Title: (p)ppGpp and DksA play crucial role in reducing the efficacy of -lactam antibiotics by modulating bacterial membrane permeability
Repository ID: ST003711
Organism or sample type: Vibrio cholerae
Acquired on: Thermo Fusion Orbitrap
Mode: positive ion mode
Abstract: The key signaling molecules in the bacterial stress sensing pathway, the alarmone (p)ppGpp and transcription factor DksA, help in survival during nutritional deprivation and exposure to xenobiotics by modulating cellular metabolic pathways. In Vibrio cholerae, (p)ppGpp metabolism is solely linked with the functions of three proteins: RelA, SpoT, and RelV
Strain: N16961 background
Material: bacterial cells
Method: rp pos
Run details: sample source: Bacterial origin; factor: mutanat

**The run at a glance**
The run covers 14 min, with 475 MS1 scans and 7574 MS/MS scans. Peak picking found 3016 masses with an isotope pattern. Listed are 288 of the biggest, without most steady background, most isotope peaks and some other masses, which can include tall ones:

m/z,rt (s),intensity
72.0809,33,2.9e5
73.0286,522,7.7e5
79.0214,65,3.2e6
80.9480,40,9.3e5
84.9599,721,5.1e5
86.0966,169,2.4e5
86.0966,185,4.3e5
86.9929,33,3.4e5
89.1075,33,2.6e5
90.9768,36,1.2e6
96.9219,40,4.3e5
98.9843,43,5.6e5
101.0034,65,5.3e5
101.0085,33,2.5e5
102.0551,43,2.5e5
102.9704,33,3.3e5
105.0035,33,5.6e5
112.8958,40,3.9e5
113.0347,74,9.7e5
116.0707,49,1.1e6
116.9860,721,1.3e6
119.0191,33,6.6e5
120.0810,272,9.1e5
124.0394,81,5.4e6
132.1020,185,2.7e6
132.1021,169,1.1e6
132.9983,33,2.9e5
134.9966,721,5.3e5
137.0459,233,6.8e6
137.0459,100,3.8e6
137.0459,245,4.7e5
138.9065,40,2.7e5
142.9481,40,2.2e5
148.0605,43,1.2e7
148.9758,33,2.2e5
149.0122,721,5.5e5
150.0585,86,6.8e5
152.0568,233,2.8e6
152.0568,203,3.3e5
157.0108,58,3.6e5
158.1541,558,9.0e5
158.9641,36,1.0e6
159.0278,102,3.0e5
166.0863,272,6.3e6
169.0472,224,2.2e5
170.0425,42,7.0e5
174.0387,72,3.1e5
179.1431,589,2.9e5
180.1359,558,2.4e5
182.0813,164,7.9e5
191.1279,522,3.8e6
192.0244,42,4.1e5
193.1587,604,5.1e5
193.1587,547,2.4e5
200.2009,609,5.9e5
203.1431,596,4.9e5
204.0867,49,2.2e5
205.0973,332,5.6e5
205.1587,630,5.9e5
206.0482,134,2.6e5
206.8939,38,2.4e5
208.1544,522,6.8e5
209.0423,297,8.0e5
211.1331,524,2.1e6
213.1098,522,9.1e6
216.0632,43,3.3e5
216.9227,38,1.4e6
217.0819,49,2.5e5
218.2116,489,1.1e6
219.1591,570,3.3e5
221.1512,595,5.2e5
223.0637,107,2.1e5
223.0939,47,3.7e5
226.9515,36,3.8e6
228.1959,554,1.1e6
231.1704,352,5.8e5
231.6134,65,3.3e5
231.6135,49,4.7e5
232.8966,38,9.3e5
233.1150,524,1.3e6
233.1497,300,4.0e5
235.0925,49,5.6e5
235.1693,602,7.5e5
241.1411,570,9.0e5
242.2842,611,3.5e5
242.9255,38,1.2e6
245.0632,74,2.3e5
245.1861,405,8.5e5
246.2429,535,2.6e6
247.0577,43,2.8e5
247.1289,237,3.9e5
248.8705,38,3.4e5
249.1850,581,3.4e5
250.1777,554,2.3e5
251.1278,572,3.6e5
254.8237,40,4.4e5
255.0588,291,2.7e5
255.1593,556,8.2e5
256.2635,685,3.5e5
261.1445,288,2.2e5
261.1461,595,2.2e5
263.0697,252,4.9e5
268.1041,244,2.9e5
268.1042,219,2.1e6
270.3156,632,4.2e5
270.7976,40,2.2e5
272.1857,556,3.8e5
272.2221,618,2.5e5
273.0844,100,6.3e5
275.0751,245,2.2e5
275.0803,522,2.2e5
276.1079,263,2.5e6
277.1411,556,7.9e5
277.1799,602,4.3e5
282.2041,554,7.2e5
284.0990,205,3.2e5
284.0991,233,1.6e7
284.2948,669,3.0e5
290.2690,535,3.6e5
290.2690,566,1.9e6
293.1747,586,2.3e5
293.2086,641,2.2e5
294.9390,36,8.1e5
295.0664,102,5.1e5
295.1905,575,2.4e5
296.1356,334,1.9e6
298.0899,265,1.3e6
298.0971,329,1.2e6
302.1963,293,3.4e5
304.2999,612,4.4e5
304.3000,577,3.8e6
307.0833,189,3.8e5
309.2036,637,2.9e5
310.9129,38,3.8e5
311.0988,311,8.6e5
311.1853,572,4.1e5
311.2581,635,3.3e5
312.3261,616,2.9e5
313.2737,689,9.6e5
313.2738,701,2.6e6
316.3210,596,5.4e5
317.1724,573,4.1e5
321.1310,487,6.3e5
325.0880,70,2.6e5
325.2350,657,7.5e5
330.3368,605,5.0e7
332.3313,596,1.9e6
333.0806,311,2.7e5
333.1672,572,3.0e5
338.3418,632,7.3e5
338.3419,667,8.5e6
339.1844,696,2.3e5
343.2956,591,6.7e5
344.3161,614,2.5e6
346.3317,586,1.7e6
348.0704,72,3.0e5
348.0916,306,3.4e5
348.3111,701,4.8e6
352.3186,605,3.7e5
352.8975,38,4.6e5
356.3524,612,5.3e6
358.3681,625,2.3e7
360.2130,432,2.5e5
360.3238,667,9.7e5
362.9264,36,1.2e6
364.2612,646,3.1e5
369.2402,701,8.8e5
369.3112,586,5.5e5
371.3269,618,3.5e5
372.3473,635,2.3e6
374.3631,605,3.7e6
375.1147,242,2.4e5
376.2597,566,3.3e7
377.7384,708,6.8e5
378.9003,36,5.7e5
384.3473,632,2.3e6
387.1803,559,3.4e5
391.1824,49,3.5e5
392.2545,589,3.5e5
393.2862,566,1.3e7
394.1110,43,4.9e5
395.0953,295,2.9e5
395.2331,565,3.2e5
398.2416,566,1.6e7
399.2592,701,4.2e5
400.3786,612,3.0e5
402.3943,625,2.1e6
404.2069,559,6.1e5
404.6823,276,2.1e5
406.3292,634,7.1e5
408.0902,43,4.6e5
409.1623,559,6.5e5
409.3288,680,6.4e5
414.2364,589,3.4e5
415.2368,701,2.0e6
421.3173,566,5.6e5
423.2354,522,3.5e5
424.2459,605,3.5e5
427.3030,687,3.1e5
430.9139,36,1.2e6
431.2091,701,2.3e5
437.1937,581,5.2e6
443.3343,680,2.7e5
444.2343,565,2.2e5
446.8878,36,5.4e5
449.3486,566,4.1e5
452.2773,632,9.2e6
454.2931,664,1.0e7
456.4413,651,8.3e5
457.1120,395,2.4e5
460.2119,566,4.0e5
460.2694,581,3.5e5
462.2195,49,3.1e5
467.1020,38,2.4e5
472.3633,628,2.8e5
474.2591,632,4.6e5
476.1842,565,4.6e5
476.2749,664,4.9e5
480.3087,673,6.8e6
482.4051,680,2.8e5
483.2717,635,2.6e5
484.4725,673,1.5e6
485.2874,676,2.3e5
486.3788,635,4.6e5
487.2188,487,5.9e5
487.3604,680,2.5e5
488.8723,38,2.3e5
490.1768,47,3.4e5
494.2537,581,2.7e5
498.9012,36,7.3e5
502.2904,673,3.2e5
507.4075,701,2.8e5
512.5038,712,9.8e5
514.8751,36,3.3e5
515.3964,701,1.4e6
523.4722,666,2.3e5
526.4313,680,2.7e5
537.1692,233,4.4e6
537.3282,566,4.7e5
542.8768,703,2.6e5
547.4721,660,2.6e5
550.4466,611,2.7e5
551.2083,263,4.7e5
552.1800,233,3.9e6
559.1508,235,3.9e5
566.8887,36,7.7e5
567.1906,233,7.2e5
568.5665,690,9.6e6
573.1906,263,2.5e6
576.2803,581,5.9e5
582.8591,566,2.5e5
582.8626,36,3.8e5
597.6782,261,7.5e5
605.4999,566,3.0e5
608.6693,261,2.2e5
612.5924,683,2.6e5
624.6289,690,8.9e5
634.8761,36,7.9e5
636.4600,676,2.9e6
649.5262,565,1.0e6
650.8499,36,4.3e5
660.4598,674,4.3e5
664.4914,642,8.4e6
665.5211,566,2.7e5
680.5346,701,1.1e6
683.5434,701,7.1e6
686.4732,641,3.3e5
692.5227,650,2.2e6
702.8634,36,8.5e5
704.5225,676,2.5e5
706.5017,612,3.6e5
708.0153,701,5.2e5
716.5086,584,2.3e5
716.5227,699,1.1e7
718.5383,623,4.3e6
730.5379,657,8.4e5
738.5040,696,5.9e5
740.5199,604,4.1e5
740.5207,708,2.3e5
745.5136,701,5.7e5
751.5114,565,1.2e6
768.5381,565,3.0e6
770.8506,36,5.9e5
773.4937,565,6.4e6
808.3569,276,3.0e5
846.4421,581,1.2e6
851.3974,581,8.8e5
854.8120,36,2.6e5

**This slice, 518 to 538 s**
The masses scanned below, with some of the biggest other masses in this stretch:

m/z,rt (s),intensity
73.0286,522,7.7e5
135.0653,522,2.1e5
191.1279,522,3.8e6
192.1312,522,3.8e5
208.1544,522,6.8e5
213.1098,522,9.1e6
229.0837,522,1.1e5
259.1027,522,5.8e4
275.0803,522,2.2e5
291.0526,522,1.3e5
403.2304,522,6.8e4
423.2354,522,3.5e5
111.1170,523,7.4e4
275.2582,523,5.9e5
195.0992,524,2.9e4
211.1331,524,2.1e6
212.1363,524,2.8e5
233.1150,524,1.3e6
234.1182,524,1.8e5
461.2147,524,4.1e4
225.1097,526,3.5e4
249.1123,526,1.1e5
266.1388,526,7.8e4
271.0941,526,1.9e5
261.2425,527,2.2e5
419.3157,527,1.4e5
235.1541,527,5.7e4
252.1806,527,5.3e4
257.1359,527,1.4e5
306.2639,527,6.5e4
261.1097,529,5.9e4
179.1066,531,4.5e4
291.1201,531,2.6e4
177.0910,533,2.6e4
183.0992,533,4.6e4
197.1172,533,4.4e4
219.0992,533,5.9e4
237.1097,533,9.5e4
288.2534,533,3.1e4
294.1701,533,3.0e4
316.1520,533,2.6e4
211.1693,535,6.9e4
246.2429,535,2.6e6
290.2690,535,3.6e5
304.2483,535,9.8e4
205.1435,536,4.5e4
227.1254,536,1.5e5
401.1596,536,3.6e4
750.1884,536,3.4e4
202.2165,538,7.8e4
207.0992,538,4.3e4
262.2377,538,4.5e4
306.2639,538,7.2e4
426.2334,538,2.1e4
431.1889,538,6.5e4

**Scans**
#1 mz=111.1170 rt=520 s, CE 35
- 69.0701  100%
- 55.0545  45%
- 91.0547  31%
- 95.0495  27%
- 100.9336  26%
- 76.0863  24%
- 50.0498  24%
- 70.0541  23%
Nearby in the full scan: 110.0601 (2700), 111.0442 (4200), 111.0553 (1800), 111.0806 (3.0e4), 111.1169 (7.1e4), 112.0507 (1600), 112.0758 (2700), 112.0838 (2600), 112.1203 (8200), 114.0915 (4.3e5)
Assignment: Composition C8H15+; not identified further.

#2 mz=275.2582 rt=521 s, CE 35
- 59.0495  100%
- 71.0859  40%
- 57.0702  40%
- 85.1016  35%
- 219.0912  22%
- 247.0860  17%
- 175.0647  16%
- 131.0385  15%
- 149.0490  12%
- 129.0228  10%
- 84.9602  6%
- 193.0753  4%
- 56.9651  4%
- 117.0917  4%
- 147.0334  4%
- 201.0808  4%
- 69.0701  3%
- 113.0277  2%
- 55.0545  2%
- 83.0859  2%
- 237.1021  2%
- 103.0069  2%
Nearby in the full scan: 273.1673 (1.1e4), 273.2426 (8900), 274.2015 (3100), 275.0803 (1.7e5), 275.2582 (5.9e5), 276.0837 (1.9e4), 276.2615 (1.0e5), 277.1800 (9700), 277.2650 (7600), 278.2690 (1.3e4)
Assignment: Ion C16H35O3+, likely [M+H]+ of C16H34O3; structure open.
Structure candidates for C16H34O3 [M+H]+, most likely first: 1-(1-decoxypropan-2-yloxy)propan-2-ol, CCCCCCCCCCOCC(C)OCC(C)O: 15%; none of these: 85%
Peak formulas, by exact mass: 85.1016 C6H13+ loss of C10H22O3; 71.0859 C5H11+; 59.0495 C3H7O+; 57.0702 C4H9+

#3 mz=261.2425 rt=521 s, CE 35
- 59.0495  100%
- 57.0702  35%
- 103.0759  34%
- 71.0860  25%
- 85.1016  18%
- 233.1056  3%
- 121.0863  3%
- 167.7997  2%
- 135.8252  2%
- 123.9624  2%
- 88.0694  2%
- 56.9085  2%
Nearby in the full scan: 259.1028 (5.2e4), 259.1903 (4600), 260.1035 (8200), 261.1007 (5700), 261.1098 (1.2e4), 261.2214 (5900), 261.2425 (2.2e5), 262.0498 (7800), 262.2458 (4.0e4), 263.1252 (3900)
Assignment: Ion C15H33O3+, likely [M+H]+ of C15H32O3; structure open. Class: Organooxygen compounds.
Structure candidates for C15H32O3 [M+H]+, most likely first: 1-[2-(2-methoxyethoxy)ethoxy]decane, CCCCCCCCCCOCCOCCOC: 45%; none of these: 55%
Peak formulas, by exact mass: 103.0759 C5H11O2+ loss of C10H22O; 85.1016 C6H13+ loss of C9H20O3; 71.0860 C5H11+ loss of C10H22O3; 59.0495 C3H7O+; 57.0702 C4H9+

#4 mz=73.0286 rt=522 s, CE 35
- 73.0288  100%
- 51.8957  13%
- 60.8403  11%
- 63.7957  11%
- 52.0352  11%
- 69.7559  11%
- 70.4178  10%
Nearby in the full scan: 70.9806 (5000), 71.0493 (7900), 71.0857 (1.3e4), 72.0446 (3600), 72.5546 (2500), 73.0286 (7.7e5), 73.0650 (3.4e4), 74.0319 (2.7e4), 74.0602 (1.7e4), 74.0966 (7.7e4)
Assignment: Tentative composition C3H5O2+. Possibly formed in the source.

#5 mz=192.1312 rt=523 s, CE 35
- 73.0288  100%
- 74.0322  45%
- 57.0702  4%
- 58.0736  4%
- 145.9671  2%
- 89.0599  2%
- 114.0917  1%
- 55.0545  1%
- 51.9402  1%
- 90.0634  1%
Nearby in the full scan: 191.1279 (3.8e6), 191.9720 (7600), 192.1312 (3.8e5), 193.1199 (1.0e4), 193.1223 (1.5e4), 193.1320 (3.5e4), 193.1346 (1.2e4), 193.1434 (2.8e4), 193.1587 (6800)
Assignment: Ion C9H19O4+, likely [M+H]+ of C9H18O4; structure open. The selected precursor is its M+1 isotope peak.

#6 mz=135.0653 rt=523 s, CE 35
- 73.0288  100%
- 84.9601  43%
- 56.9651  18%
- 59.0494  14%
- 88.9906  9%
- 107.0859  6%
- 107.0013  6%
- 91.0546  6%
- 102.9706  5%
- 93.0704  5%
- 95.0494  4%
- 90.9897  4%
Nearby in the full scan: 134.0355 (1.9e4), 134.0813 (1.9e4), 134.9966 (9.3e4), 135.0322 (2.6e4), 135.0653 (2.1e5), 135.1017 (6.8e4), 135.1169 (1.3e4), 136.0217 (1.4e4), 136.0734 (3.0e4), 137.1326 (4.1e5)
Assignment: Ion C5H11O4+, likely [M+H]+ of C5H10O4; structure open. The spectrum may be mixed.
Peak formulas, by exact mass: 73.0288 C3H5O2+ loss of C2H6O2; 59.0494 C3H7O+ loss of C2H4O3

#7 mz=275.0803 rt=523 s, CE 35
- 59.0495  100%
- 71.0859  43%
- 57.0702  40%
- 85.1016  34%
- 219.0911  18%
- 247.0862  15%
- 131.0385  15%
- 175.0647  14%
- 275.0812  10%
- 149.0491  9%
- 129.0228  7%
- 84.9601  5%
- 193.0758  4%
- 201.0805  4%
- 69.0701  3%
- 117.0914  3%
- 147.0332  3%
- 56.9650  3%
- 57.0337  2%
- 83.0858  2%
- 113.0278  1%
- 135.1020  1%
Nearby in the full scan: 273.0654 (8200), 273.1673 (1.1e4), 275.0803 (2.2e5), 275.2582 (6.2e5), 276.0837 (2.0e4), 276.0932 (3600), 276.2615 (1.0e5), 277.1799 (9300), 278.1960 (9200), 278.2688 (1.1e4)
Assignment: Low-mass fragments fit 85.1016 C6H13+, 71.0859 C5H11+, 59.0495 C3H7O+, 57.0702 C4H9+. Formula: undetermined. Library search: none. The spectrum may be mixed.

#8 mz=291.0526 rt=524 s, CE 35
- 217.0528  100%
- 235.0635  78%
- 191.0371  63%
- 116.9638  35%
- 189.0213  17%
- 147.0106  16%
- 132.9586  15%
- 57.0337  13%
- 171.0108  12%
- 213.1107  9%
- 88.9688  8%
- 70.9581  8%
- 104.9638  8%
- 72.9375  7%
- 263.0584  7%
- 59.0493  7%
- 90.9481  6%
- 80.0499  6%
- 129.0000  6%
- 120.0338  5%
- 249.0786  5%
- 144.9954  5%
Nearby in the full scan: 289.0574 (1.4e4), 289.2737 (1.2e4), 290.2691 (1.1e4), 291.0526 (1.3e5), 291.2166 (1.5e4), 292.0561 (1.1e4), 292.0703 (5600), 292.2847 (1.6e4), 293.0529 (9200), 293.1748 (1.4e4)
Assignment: Probably not a sample metabolite as such: iron adduct ion, FeC10H19O6+.

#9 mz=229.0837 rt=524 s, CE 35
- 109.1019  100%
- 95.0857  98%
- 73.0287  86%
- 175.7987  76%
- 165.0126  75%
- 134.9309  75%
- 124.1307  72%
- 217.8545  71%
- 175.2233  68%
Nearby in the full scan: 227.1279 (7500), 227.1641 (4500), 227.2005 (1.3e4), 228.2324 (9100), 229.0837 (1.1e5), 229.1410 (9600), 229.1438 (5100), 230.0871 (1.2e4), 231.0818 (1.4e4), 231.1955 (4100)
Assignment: Composition C9H18KO4+; not identified further. This ion alone may not settle the call. Much of the strong signal is not assigned to this ion.

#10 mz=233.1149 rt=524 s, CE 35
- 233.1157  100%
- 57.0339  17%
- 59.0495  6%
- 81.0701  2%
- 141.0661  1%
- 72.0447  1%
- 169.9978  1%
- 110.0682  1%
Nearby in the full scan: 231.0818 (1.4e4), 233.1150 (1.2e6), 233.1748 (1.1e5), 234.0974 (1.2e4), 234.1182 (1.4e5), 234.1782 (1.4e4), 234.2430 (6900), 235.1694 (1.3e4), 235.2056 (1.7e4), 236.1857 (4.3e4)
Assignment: Ion C12H18NaO3+, likely [M+Na]+ of C12H18O3; structure open. This ion alone may not settle the call.
Peak formulas, by exact mass: 233.1157 C12H18NaO3+ precursor; 81.0701 C6H9+ loss of C6H9NaO3; 59.0495 C3H7O+ loss of C9H11NaO2; 57.0339 C3H5O+ loss of C9H13NaO2

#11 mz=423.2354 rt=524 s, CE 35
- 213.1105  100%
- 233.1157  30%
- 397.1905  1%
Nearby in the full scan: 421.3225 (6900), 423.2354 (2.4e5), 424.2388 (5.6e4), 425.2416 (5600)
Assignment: Tentative composition C21H36NaO7+.
Peak formulas, by exact mass: 233.1157 C12H18NaO3+ loss of C9H18O4; 213.1105 C9H18NaO4+

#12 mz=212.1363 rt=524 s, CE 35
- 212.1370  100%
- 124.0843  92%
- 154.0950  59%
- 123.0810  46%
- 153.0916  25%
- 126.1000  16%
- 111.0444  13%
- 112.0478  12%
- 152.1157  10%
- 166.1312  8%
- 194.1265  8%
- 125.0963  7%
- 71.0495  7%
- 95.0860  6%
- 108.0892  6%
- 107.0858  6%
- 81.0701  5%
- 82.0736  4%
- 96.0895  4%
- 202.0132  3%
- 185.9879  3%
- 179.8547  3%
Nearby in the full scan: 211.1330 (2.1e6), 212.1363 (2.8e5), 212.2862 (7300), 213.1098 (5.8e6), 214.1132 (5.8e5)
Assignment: Composition C12H19O3+; not identified further. The selected precursor is its M+1 isotope peak.

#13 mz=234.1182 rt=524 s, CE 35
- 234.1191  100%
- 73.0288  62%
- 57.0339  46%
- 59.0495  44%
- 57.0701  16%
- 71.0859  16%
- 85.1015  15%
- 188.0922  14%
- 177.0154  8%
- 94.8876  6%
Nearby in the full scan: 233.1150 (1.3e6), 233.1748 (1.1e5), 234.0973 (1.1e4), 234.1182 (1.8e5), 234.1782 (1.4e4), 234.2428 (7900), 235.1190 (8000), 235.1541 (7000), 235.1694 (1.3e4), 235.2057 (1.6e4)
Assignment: Low-mass fragments fit 73.0288 C3H5O2+, 57.0339 C3H5O+. Formula: undetermined. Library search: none.

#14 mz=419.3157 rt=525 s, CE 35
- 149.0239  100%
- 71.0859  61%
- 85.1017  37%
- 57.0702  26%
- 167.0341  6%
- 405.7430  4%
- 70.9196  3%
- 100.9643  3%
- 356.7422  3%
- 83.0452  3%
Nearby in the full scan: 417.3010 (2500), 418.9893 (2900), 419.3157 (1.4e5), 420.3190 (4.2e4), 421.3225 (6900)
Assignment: Formula C26H42O4 ([M+H]+), rings plus double bonds: 6. No structure assigned.
Peak formulas, by exact mass: 167.0341 C8H7O4+; 149.0239 C8H5O3+; 85.1017 C6H13+; 71.0859 C5H11+; 57.0702 C4H9+

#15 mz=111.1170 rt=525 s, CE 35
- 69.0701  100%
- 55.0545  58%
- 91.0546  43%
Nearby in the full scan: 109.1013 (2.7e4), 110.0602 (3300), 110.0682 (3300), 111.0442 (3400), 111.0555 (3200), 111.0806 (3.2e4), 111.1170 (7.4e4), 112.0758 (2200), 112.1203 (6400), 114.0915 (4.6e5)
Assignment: Composition C8H15+; not identified further.
Peak formulas, by exact mass: 69.0701 C5H9+ loss of C3H6; 55.0545 C4H7+ loss of C4H8

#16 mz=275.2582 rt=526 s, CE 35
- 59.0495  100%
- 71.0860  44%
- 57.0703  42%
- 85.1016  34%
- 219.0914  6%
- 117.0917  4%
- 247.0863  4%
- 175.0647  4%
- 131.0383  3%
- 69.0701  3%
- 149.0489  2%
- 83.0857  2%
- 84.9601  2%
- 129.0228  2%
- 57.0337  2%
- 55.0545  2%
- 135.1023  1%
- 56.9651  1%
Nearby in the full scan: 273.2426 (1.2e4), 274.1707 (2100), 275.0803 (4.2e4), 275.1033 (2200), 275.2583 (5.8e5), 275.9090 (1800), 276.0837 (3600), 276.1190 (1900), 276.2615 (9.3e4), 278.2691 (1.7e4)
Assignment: Ion C16H35O3+, likely [M+H]+ of C16H34O3; structure open.
Structure candidates for C16H34O3 [M+H]+, most likely first: 1-(1-decoxypropan-2-yloxy)propan-2-ol, CCCCCCCCCCOCC(C)OCC(C)O: 11%; CC(C)CCCC(C)CCOCC(C)OCC(C)O (in silico): 8%; none of these: 81%
Peak formulas, by exact mass: 117.0917 C6H13O2+ loss of C10H22O; 85.1016 C6H13+ loss of C10H22O3; 71.0860 C5H11+; 59.0495 C3H7O+; 57.0703 C4H9+

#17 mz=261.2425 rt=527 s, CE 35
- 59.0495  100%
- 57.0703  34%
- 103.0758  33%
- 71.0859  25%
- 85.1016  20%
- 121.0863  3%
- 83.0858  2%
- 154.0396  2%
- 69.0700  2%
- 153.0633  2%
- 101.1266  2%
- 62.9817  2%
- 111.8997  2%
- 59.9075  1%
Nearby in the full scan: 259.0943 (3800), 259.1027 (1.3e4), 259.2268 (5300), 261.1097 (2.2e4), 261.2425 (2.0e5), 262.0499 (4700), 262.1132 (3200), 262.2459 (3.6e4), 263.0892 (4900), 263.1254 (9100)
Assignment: Ion C15H33O3+, likely [M+H]+ of C15H32O3; structure open. Class: Organooxygen compounds.
Structure candidates for C15H32O3 [M+H]+, most likely first: 1-[2-(2-methoxyethoxy)ethoxy]decane, CCCCCCCCCCOCCOCCOC: 45%; none of these: 55%
Peak formulas, by exact mass: 103.0758 C5H11O2+ loss of C10H22O; 85.1016 C6H13+ loss of C9H20O3; 71.0859 C5H11+ loss of C10H22O3; 59.0495 C3H7O+; 57.0703 C4H9+

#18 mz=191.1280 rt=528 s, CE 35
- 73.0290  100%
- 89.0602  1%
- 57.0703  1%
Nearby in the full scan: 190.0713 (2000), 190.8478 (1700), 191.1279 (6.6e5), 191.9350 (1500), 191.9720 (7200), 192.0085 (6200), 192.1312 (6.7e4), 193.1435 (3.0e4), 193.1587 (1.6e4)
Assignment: Comes out with scan 9, and the two masses fit one molecule, C9H18O4, as [M+K]+ there and [M+H]+ here. The ion is then C9H19O4+.
Structure candidates for C9H18O4 [M+H]+, most likely first: 2-(2-butoxyethoxy)ethyl formate, CCCCOCCOCCOC=O: 26%; none of these: 74%
Peak formulas, by exact mass: 73.0290 C3H5O2+ loss of C6H14O2

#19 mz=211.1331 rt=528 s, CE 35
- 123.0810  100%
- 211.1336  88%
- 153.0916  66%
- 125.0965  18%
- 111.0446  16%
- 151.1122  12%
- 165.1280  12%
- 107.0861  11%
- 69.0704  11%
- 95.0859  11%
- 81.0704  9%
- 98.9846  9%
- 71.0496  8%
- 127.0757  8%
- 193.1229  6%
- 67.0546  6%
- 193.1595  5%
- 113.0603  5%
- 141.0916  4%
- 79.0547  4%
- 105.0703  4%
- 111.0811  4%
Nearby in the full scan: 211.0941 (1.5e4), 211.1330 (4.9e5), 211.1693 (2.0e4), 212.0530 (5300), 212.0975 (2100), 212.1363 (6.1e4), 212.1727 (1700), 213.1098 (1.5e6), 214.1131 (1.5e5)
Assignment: Appears at about the same time as scan 10, and the two masses fit one molecule, C12H18O3, as [M+Na]+ there and [M+H]+ here. The ion is then C12H19O3+.
Peak formulas, by exact mass: 211.1336 C12H19O3+ precursor; 193.1229 C12H17O2+ loss of H2O; 165.1280 C11H17O+ loss of CH2O2; 153.0916 C9H13O2+ loss of C3H6O; 151.1122 C10H15O+ loss of C2H4O2; 141.0916 C8H13O2+ loss of C4H6O; 127.0757 C7H11O2+ loss of C5H8O; 125.0965 C8H13O+ loss of C4H6O2; 123.0810 C8H11O+ loss of C4H8O2; 113.0603 C6H9O2+ loss of C6H10O; 111.0446 C6H7O2+ loss of C6H12O; 107.0861 C8H11+ loss of C4H8O3; 105.0703 C8H9+ loss of C4H10O3; 95.0859 C7H11+ loss of C5H8O3; 81.0704 C6H9+ loss of C6H10O3; 79.0547 C6H7+ loss of C6H12O3; 71.0496 C4H7O+ loss of C8H12O2; 69.0704 C5H9+ loss of C7H10O3; 67.0546 C5H7+ loss of C7H12O3

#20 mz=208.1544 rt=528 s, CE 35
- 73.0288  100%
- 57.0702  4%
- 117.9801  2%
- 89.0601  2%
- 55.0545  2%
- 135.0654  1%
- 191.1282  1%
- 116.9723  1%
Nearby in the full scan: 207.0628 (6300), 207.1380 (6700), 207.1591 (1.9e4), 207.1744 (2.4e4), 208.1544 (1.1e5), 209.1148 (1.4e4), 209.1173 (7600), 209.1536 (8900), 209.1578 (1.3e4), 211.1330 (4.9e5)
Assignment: Elutes with scan 18, and together they fit one molecule, C9H18O4, as [M+H]+ there and [M+NH4]+ here. The ion is then C9H22NO4+.
Peak formulas, by exact mass: 73.0288 C3H5O2+

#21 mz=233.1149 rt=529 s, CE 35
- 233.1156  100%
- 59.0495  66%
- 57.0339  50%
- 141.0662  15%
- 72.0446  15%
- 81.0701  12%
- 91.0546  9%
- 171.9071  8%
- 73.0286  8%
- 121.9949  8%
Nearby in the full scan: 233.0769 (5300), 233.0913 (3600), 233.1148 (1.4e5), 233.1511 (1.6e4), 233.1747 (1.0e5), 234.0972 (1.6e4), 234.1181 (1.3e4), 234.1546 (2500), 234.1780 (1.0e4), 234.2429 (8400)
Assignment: Composition C12H18NaO3+; not identified further. This ion alone may not settle the call.
Peak formulas, by exact mass: 233.1156 C12H18NaO3+ precursor; 91.0546 C7H7+ loss of C5H11NaO3; 81.0701 C6H9+ loss of C6H9NaO3; 73.0286 C3H5O2+ loss of C9H13NaO; 59.0495 C3H7O+ loss of C9H11NaO2; 57.0339 C3H5O+ loss of C9H13NaO2

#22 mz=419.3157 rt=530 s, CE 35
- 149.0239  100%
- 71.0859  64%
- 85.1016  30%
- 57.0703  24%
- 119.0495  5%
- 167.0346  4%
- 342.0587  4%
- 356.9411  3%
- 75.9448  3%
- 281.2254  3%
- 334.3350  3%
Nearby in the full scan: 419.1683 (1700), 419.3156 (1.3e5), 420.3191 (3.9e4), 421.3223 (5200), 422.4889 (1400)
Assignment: Formula C26H42O4 ([M+H]+), rings plus double bonds: 6. No structure assigned.
Peak formulas, by exact mass: 149.0239 C8H5O3+; 119.0495 C8H7O+; 85.1016 C6H13+; 71.0859 C5H11+; 57.0703 C4H9+

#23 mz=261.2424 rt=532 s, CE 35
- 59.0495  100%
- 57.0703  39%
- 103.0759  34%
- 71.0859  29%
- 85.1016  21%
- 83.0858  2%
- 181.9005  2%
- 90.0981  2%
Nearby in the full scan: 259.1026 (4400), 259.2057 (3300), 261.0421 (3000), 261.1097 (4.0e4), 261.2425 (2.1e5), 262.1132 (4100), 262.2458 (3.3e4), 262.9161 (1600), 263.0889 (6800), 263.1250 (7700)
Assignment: Ion C15H33O3+, likely [M+H]+ of C15H32O3; structure open. Class: Organooxygen compounds.
Structure candidates for C15H32O3 [M+H]+, most likely first: 1-[2-(2-methoxyethoxy)ethoxy]decane, CCCCCCCCCCOCCOCCOC: 45%; none of these: 55%
Peak formulas, by exact mass: 103.0759 C5H11O2+ loss of C10H22O; 85.1016 C6H13+ loss of C9H20O3; 71.0859 C5H11+ loss of C10H22O3; 59.0495 C3H7O+; 57.0703 C4H9+

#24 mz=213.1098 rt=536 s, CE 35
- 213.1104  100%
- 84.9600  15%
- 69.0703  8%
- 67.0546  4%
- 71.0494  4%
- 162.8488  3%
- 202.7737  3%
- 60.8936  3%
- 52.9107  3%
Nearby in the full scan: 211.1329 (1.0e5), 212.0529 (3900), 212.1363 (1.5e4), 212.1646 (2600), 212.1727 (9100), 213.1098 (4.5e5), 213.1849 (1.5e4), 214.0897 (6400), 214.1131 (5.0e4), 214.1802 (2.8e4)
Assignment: Comes out with scan 18, and the two masses fit one molecule, C9H18O4, as [M+H]+ there and [M+Na]+ here. That would make the ion C9H18NaO4+.

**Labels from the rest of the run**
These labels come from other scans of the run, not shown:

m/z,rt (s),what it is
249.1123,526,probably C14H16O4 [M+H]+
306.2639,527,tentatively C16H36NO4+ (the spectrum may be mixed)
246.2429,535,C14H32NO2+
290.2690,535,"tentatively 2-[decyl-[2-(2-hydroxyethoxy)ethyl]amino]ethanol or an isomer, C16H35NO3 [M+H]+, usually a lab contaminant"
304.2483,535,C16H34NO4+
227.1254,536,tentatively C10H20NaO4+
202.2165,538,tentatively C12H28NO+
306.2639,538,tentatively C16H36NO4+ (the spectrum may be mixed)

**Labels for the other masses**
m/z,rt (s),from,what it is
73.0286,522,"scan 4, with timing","C3H5O2+, probably an in-source fragment of the molecule that gives 191.1279 (C9H18O4)"
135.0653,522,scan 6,probably C5H10O4 [M+H]+ (the spectrum may be mixed)
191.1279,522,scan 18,probably C9H18O4 [M+H]+
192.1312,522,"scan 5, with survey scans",probably an isotope peak of 191.1279
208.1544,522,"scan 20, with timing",probably [M+NH4]+ of the molecule that gives 191.1279 (C9H18O4)
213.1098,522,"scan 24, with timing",probably [M+Na]+ of the molecule that gives 191.1279 (C9H18O4)
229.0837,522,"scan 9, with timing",probably [M+K]+ of the molecule that gives 191.1279 (C9H18O4)
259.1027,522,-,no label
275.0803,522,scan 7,no label
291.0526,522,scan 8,probably an iron adduct ion
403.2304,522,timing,probably [2M+Na]+ of the molecule that gives 191.1279 (C9H18O4)
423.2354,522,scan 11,tentatively C21H36NaO7+
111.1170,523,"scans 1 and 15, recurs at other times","probably C8H15+ (perhaps background, or a peak's tail)"
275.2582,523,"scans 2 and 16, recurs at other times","probably C16H34O3 [M+H]+ (perhaps background, or a peak's tail)"
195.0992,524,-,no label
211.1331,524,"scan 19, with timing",probably [M+H]+ of the molecule that gives 233.1150 (C12H18O3)
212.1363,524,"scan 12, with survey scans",probably an isotope peak of 211.1331
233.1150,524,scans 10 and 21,probably C12H18O3 [M+Na]+
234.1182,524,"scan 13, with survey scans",probably an isotope peak of 233.1150
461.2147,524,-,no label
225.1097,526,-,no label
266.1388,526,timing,probably [M+NH4]+ of the molecule that gives 249.1123 (C14H16O4)
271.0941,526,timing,probably [M+Na]+ of the molecule that gives 249.1123 (C14H16O4)
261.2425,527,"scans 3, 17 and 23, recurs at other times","probably C15H32O3 [M+H]+ (perhaps background, or a peak's tail)"
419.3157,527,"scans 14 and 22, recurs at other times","probably C26H42O4 [M+H]+ (perhaps background, or a peak's tail)"
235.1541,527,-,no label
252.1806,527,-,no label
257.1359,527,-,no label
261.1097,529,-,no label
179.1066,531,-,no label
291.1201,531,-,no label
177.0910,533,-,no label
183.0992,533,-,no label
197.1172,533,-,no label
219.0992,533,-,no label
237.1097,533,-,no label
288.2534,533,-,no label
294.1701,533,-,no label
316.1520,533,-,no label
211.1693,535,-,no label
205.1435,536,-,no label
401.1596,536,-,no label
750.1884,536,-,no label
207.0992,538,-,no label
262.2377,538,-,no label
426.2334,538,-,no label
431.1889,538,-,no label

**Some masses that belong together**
- At 522 s, 6 masses probably come from one molecule, C9H18O4: 191.1279 [M+H]+, 213.1098 [M+Na]+, 208.1544 [M+NH4]+, 229.0837 [M+K]+, 403.2304 [2M+Na]+ and 73.0286 fragment.
- At 524 s, 2 masses probably come from one molecule, C12H18O3: 233.1150 [M+Na]+ and 211.1331 [M+H]+.
- At 526 s, 3 masses probably come from one molecule, C14H16O4: 249.1123 [M+H]+, 271.0941 [M+Na]+ and 266.1388 [M+NH4]+.